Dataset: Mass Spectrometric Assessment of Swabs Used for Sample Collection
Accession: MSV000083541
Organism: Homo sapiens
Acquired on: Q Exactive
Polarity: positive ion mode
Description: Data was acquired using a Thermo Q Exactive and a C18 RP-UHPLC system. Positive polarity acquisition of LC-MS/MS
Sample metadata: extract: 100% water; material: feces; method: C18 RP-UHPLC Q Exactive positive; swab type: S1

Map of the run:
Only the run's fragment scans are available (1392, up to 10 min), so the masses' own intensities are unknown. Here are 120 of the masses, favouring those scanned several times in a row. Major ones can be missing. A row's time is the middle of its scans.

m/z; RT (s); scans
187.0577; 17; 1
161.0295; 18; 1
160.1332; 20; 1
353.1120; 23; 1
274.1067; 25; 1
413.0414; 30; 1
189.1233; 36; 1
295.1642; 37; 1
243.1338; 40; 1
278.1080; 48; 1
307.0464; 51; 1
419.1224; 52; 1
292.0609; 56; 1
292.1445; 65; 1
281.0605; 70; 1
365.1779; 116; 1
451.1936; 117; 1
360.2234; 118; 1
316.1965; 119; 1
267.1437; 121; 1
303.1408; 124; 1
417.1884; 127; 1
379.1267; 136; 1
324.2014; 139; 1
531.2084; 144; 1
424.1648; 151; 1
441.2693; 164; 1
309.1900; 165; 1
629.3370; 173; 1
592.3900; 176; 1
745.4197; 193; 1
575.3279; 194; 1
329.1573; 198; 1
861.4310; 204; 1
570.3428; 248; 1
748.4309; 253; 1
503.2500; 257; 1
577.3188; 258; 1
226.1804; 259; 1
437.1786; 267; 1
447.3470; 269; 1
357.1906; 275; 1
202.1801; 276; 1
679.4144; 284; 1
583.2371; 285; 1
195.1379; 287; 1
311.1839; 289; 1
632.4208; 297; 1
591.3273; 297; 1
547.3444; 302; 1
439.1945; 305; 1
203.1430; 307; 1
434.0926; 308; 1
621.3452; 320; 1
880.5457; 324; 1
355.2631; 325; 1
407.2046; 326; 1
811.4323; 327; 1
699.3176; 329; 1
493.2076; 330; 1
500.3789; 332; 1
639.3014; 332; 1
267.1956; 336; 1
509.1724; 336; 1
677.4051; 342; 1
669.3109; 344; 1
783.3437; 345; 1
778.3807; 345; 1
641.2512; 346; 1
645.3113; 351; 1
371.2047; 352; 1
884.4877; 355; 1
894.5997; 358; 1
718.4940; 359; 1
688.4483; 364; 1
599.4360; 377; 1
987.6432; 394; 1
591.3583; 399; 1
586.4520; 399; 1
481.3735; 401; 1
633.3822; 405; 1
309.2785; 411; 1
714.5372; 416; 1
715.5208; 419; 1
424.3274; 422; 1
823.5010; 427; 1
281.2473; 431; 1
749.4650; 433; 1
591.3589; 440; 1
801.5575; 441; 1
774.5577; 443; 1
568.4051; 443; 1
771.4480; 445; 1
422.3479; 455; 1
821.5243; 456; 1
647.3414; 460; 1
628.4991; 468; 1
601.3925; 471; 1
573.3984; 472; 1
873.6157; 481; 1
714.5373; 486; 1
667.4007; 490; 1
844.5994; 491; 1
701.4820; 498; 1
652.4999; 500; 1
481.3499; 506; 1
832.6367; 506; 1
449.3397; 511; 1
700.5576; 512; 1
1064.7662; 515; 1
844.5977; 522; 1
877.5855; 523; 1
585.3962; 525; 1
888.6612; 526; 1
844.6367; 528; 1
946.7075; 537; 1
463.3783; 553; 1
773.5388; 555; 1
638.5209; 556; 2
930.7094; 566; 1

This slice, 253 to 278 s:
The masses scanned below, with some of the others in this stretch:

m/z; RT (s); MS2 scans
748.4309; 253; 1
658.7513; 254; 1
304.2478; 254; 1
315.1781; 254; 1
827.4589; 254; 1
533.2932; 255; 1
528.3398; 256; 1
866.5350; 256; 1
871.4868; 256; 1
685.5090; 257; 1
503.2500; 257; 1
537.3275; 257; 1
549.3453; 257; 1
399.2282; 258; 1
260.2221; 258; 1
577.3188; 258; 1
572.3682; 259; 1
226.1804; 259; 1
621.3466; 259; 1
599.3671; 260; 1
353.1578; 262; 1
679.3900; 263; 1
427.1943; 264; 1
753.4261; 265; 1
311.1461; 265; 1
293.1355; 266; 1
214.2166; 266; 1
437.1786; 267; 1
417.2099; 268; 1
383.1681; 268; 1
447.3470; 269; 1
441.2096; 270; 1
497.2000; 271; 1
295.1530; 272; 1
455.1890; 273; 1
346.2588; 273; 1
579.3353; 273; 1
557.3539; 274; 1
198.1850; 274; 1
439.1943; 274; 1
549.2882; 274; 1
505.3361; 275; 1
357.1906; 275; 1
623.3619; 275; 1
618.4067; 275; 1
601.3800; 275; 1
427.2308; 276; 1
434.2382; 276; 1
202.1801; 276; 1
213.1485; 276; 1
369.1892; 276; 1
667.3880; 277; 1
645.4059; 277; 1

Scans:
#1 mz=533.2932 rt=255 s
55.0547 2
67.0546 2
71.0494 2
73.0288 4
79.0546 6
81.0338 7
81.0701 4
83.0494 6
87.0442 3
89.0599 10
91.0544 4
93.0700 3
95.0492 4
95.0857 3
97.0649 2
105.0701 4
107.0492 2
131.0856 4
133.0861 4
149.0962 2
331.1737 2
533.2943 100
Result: Ion C24H46NaO11+, likely [M+Na]+ of C24H46O11; structure open. This ion alone may not settle the call.

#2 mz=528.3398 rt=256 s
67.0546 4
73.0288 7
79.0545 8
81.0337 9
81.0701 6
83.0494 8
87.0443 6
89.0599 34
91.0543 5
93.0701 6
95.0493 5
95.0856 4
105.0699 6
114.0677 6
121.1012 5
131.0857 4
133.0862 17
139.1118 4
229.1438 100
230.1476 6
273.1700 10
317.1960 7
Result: Appears at about the same time as scan 1, and the two masses fit one molecule, C24H46O11, as [M+Na]+ there and [M+NH4]+ here. The ion is then C24H50NO11+.
Ranked candidates for C24H46O11 [M+NH4]+: O=C(O)CCCCCCCCC(=O)OCCOCCOCCOCCOCCOCCOCCO (in silico) 0.10; O=C(CCCCCCCCC(=O)OCCOCCOCCOCCO)OCCOCCOCCO (in silico) 0.04; something else 0.86

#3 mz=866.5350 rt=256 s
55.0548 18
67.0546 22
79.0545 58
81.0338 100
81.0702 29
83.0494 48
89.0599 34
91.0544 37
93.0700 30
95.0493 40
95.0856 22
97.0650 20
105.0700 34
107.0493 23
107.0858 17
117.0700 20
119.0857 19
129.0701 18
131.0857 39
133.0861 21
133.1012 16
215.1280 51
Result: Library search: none. Formula: undetermined. By mass alone: 131.0857 C10H11+, 95.0493 C6H7O+, 83.0494 C5H7O+, 81.0338 C5H5O+, 79.0545 C6H7+.

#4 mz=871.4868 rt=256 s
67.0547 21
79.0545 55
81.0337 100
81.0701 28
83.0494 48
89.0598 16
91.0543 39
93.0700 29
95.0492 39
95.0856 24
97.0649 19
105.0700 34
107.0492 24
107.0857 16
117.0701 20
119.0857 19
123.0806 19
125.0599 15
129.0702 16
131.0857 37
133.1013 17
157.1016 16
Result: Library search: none. Formula: undetermined. By mass alone: 95.0492 C6H7O+, 91.0543 C7H7+, 83.0494 C5H7O+, 81.0337 C5H5O+, 79.0545 C6H7+.

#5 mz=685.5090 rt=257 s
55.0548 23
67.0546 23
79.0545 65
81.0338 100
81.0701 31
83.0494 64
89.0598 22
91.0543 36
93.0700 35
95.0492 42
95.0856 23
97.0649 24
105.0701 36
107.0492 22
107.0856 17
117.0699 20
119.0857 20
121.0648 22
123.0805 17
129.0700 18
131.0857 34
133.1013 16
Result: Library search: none. Formula candidates: C35H73O12+, score 0.32. By mass alone: 95.0492 C6H7O+, 91.0543 C7H7+, 83.0494 C5H7O+, 81.0338 C5H5O+, 79.0545 C6H7+.

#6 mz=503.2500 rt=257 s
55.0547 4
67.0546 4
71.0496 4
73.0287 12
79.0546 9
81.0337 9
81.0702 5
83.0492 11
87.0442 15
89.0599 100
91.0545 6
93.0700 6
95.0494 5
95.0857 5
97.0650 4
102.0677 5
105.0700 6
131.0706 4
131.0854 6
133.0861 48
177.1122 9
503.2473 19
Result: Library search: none. Formula candidates: C24H39O11+, score 0.28; C25H35N4O7+, score 0.15. By mass alone: 89.0599 C4H9O2+, 87.0442 C4H7O2+, 83.0492 C5H7O+, 81.0337 C5H5O+, 73.0287 C3H5O2+.

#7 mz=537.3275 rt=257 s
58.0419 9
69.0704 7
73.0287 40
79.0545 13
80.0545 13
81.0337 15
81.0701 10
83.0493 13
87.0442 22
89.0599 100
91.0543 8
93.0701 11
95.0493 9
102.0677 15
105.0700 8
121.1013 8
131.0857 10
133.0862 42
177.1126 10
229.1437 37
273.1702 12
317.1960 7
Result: Best ion formula, uncertain: C26H49O11+. This ion alone may not settle the call.

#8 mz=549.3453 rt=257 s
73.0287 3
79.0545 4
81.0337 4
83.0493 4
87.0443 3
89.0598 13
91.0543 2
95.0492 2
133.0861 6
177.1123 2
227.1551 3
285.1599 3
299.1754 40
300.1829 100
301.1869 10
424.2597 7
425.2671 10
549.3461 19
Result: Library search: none. Formula: undetermined. By mass alone: 89.0598 C4H9O2+.

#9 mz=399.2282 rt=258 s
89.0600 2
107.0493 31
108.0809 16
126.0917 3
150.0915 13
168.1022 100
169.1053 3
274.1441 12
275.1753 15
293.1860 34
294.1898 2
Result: Ion C23H31N2O4+, likely [M+H]+ of C23H30N2O4; structure open.

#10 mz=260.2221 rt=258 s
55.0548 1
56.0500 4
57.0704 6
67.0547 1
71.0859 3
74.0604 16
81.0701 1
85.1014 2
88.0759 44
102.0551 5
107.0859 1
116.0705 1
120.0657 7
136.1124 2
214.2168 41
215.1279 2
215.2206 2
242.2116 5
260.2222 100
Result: Ion C14H30NO3+, likely [M+H]+ of C14H29NO3; structure open. Class: Carboxylic acids and derivatives.
Ranked candidates for C14H29NO3 [M+H]+: CCCCCCCCCCN(CCO)CC(=O)O (in silico) 0.07; CCCCCCCCCCNC(C(=O)O)C(C)O 0.04; something else 0.89

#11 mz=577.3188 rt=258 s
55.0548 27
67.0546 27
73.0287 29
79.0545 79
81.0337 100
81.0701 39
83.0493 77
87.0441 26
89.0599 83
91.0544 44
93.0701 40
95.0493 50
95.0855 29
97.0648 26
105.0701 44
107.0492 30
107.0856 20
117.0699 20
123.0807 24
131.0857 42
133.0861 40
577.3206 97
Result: Ion C26H50NaO12+, likely [M+Na]+ of C26H50O12; structure open. This ion alone may not settle the call.

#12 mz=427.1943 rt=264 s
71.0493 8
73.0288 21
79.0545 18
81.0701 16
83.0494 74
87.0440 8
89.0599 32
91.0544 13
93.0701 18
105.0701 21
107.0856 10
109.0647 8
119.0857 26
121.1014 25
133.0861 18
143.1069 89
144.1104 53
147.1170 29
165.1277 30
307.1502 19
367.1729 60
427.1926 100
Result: Ion C19H32NaO9+, likely [M+Na]+ of C19H32O9; structure open. A better scan would help confirm this.

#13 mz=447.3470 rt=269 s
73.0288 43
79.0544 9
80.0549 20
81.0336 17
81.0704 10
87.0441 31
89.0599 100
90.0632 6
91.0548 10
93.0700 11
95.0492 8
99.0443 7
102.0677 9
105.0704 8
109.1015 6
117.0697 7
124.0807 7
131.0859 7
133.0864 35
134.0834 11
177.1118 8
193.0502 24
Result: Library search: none. Formula: undetermined. By mass alone: 93.0700 C7H9+, 89.0599 C4H9O2+, 87.0441 C4H7O2+, 81.0336 C5H5O+, 73.0288 C3H5O2+.

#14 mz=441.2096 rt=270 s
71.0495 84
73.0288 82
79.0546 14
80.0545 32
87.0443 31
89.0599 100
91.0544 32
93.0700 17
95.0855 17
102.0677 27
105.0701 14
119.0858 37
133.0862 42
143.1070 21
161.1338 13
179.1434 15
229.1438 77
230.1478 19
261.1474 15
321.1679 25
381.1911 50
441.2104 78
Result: Ion C20H34NaO9+, likely [M+Na]+ of C20H34O9; structure open.

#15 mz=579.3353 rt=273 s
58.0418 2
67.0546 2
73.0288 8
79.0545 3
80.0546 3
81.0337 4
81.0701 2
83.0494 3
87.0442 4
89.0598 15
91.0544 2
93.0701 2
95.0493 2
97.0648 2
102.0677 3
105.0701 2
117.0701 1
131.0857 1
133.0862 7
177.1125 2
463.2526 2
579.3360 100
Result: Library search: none. Formula candidates: C32H51O7S+, score 0.58; C28H51O12+, score 0.08. By mass alone: 89.0598 C4H9O2+, 87.0442 C4H7O2+, 81.0337 C5H5O+, 79.0545 C6H7+, 73.0288 C3H5O2+.

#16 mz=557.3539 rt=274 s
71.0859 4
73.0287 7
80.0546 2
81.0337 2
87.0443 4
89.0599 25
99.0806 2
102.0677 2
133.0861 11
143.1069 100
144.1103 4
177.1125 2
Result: Likely CCCCCC(=O)OCCOCCOCCOCCOCCOCCOCCOCCOCCOCCO (C26H52O12, [M+H]+). Class: Fatty Acyls.
Ranked candidates for C26H52O12 [M+H]+: CCCCCC(=O)OCCOCCOCCOCCOCCOCCOCCOCCOCCOCCO 0.74; something else 0.26

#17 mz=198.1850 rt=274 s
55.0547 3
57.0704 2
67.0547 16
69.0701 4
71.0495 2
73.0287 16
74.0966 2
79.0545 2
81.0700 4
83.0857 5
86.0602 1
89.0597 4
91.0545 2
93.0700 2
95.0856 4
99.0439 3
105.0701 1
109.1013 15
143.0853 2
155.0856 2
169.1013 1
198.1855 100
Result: Best ion formula, uncertain: C12H24NO+.

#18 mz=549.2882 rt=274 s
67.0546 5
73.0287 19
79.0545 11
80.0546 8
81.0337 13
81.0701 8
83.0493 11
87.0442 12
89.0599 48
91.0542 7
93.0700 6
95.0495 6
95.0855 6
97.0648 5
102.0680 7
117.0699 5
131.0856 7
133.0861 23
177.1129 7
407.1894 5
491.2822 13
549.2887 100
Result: [M+Na]+ of C24H46O12; best candidate, uncertain: CCCCCC(=O)OCCOCCOCCOCCOCCOCCOCCOCCOCC(=O)O. Class: Carboxylic acids and derivatives. This ion alone may not settle the call.

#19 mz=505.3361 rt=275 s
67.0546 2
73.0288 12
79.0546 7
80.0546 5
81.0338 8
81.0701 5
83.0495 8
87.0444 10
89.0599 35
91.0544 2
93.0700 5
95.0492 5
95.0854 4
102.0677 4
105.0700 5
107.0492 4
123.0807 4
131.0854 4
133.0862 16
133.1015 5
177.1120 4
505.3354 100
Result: Best ion formula, uncertain: C24H50NaO9+. This ion alone may not settle the call.

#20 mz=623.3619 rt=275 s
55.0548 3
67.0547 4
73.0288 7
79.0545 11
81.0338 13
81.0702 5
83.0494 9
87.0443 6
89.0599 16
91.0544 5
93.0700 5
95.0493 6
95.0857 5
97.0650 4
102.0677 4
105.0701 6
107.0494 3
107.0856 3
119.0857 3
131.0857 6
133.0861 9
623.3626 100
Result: Ion C28H56NaO13+, likely [M+Na]+ of C28H56O13; structure open. This ion alone may not settle the call.

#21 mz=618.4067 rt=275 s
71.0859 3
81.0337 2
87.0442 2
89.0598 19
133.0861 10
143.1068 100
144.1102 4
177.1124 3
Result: Appears at about the same time as scan 20, and together they fit one molecule, C28H56O13, as [M+Na]+ there and [M+NH4]+ here. Likely CCCCCC(=O)OCCOCCOCCOCCOCCOCCOCCOCCOCCOCCOCCO (C28H56O13, [M+NH4]+).
Ranked candidates for C28H56O13 [M+NH4]+: CCCCCC(=O)OCCOCCOCCOCCOCCOCCOCCOCCOCCOCCOCCO 0.72; CCC(C)(C)C(=O)OCCOCCOCCOCCOCCOCCOCCOCCOCCOCCOCCO 0.03; something else 0.25

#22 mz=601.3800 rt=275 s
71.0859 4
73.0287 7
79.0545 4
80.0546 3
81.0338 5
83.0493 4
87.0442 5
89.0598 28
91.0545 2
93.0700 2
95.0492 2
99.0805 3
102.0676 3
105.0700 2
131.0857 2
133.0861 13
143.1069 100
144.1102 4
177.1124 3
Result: Appears at about the same time as scan 21, and the two masses fit one molecule, C28H56O13, as [M+NH4]+ there and [M+H]+ here. The ion is then C28H57O13+.

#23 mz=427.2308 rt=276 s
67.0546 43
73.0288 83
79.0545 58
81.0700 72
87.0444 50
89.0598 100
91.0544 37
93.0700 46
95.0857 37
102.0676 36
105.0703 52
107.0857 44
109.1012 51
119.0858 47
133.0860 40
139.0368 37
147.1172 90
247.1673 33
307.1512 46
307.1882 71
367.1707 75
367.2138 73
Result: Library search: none. Formula: undetermined. Mass differences fit C6H12O6 to 247.1673. By mass alone: 147.1172 C11H15+, 89.0598 C4H9O2+, 81.0700 C6H9+, 79.0545 C6H7+, 73.0288 C3H5O2+.

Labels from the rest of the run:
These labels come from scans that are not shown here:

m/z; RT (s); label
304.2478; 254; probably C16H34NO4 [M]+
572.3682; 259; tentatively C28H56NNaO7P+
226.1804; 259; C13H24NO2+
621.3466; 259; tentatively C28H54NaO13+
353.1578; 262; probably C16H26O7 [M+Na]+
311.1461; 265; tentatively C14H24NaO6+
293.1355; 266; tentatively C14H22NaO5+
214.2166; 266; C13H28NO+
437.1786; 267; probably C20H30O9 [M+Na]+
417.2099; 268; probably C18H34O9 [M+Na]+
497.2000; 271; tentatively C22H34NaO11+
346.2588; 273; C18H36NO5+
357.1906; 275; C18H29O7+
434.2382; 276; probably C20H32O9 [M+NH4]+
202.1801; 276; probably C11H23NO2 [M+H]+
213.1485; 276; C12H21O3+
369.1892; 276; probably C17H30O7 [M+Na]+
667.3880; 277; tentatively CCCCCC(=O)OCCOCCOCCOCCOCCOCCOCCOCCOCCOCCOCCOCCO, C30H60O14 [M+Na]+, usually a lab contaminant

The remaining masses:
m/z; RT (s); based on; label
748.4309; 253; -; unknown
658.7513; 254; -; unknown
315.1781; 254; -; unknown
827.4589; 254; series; likely a PEG-type polymer or detergent, in a series with steps of C2H4O
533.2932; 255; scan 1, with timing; probably [M+Na]+ of the molecule that gives 528.3398 (C24H46O11)
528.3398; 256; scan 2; probably C24H46O11 [M+NH4]+
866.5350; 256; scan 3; unknown
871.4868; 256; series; likely a PEG-type polymer or detergent, in a series with steps of C2H4O
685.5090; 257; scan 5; unknown
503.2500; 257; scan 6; unknown
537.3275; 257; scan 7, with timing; probably [M+H-H2O]+ of the molecule that gives 577.3188 (C26H50O12)
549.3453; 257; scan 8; unknown
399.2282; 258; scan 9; probably C23H30N2O4 [M+H]+
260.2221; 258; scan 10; probably C14H29NO3 [M+H]+
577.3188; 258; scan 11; probably C26H50O12 [M+Na]+
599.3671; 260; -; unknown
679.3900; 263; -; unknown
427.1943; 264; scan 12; probably C19H32O9 [M+Na]+
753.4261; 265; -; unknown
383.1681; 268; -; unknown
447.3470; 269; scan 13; unknown
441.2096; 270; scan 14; probably C20H34O9 [M+Na]+
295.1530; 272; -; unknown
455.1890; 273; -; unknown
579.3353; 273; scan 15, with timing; probably [M+Na]+ of the molecule that gives 557.3539 (likely CCCCCC(=O)OCCOCCOCCOCCOCCOCCOCCOCCOCCOCCO), usually a lab contaminant
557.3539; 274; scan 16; likely CCCCCC(=O)OCCOCCOCCOCCOCCOCCOCCOCCOCCOCCO, C26H52O12 [M+H]+, usually a lab contaminant
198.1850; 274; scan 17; tentatively C12H24NO+
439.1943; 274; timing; probably [M+Na]+ of the molecule that gives 434.2382 (C20H32O9)
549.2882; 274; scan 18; tentatively CCCCCC(=O)OCCOCCOCCOCCOCCOCCOCCOCCOCC(=O)O, C24H46O12 [M+Na]+, usually a lab contaminant
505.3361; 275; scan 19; tentatively C24H50NaO9+
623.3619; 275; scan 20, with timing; probably [M+Na]+ of the molecule that gives 618.4067 (likely CCCCCC(=O)OCCOCCOCCOCCOCCOCCOCCOCCOCCOCCOCCO), usually a lab contaminant
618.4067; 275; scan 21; likely CCCCCC(=O)OCCOCCOCCOCCOCCOCCOCCOCCOCCOCCOCCO, C28H56O13 [M+NH4]+, usually a lab contaminant
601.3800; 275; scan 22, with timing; probably [M+H]+ of the molecule that gives 618.4067 (likely CCCCCC(=O)OCCOCCOCCOCCOCCOCCOCCOCCOCCOCCOCCO), usually a lab contaminant
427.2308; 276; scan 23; unknown
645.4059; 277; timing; probably [M+H]+ of the molecule that gives 667.3880 (C30H60O14), usually a lab contaminant

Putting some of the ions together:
- At 256 s, 2 masses probably come from one molecule, C24H46O11: 528.3398 [M+NH4]+ and 533.2932 [M+Na]+.
- At 258 s, 2 masses probably come from one molecule, C26H50O12: 577.3188 [M+Na]+ and 537.3275 [M+H-H2O]+.
- At 274 s, 2 masses probably come from one molecule, likely CCCCCC(=O)OCCOCCOCCOCCOCCOCCOCCOCCOCCOCCO (C26H52O12), usually a lab contaminant: 557.3539 [M+H]+ and 579.3353 [M+Na]+.
- At 275 s, 3 masses probably come from one molecule, likely CCCCCC(=O)OCCOCCOCCOCCOCCOCCOCCOCCOCCOCCOCCO (C28H56O13), usually a lab contaminant: 618.4067 [M+NH4]+, 601.3800 [M+H]+ and 623.3619 [M+Na]+.
- At 276 s, 2 masses probably come from one molecule, C20H32O9: 434.2382 [M+NH4]+ and 439.1943 [M+Na]+.
- At 277 s, 2 masses probably come from one molecule, tentatively CCCCCC(=O)OCCOCCOCCOCCOCCOCCOCCOCCOCCOCCOCCOCCO (C30H60O14), usually a lab contaminant: 667.3880 [M+Na]+ and 645.4059 [M+H]+.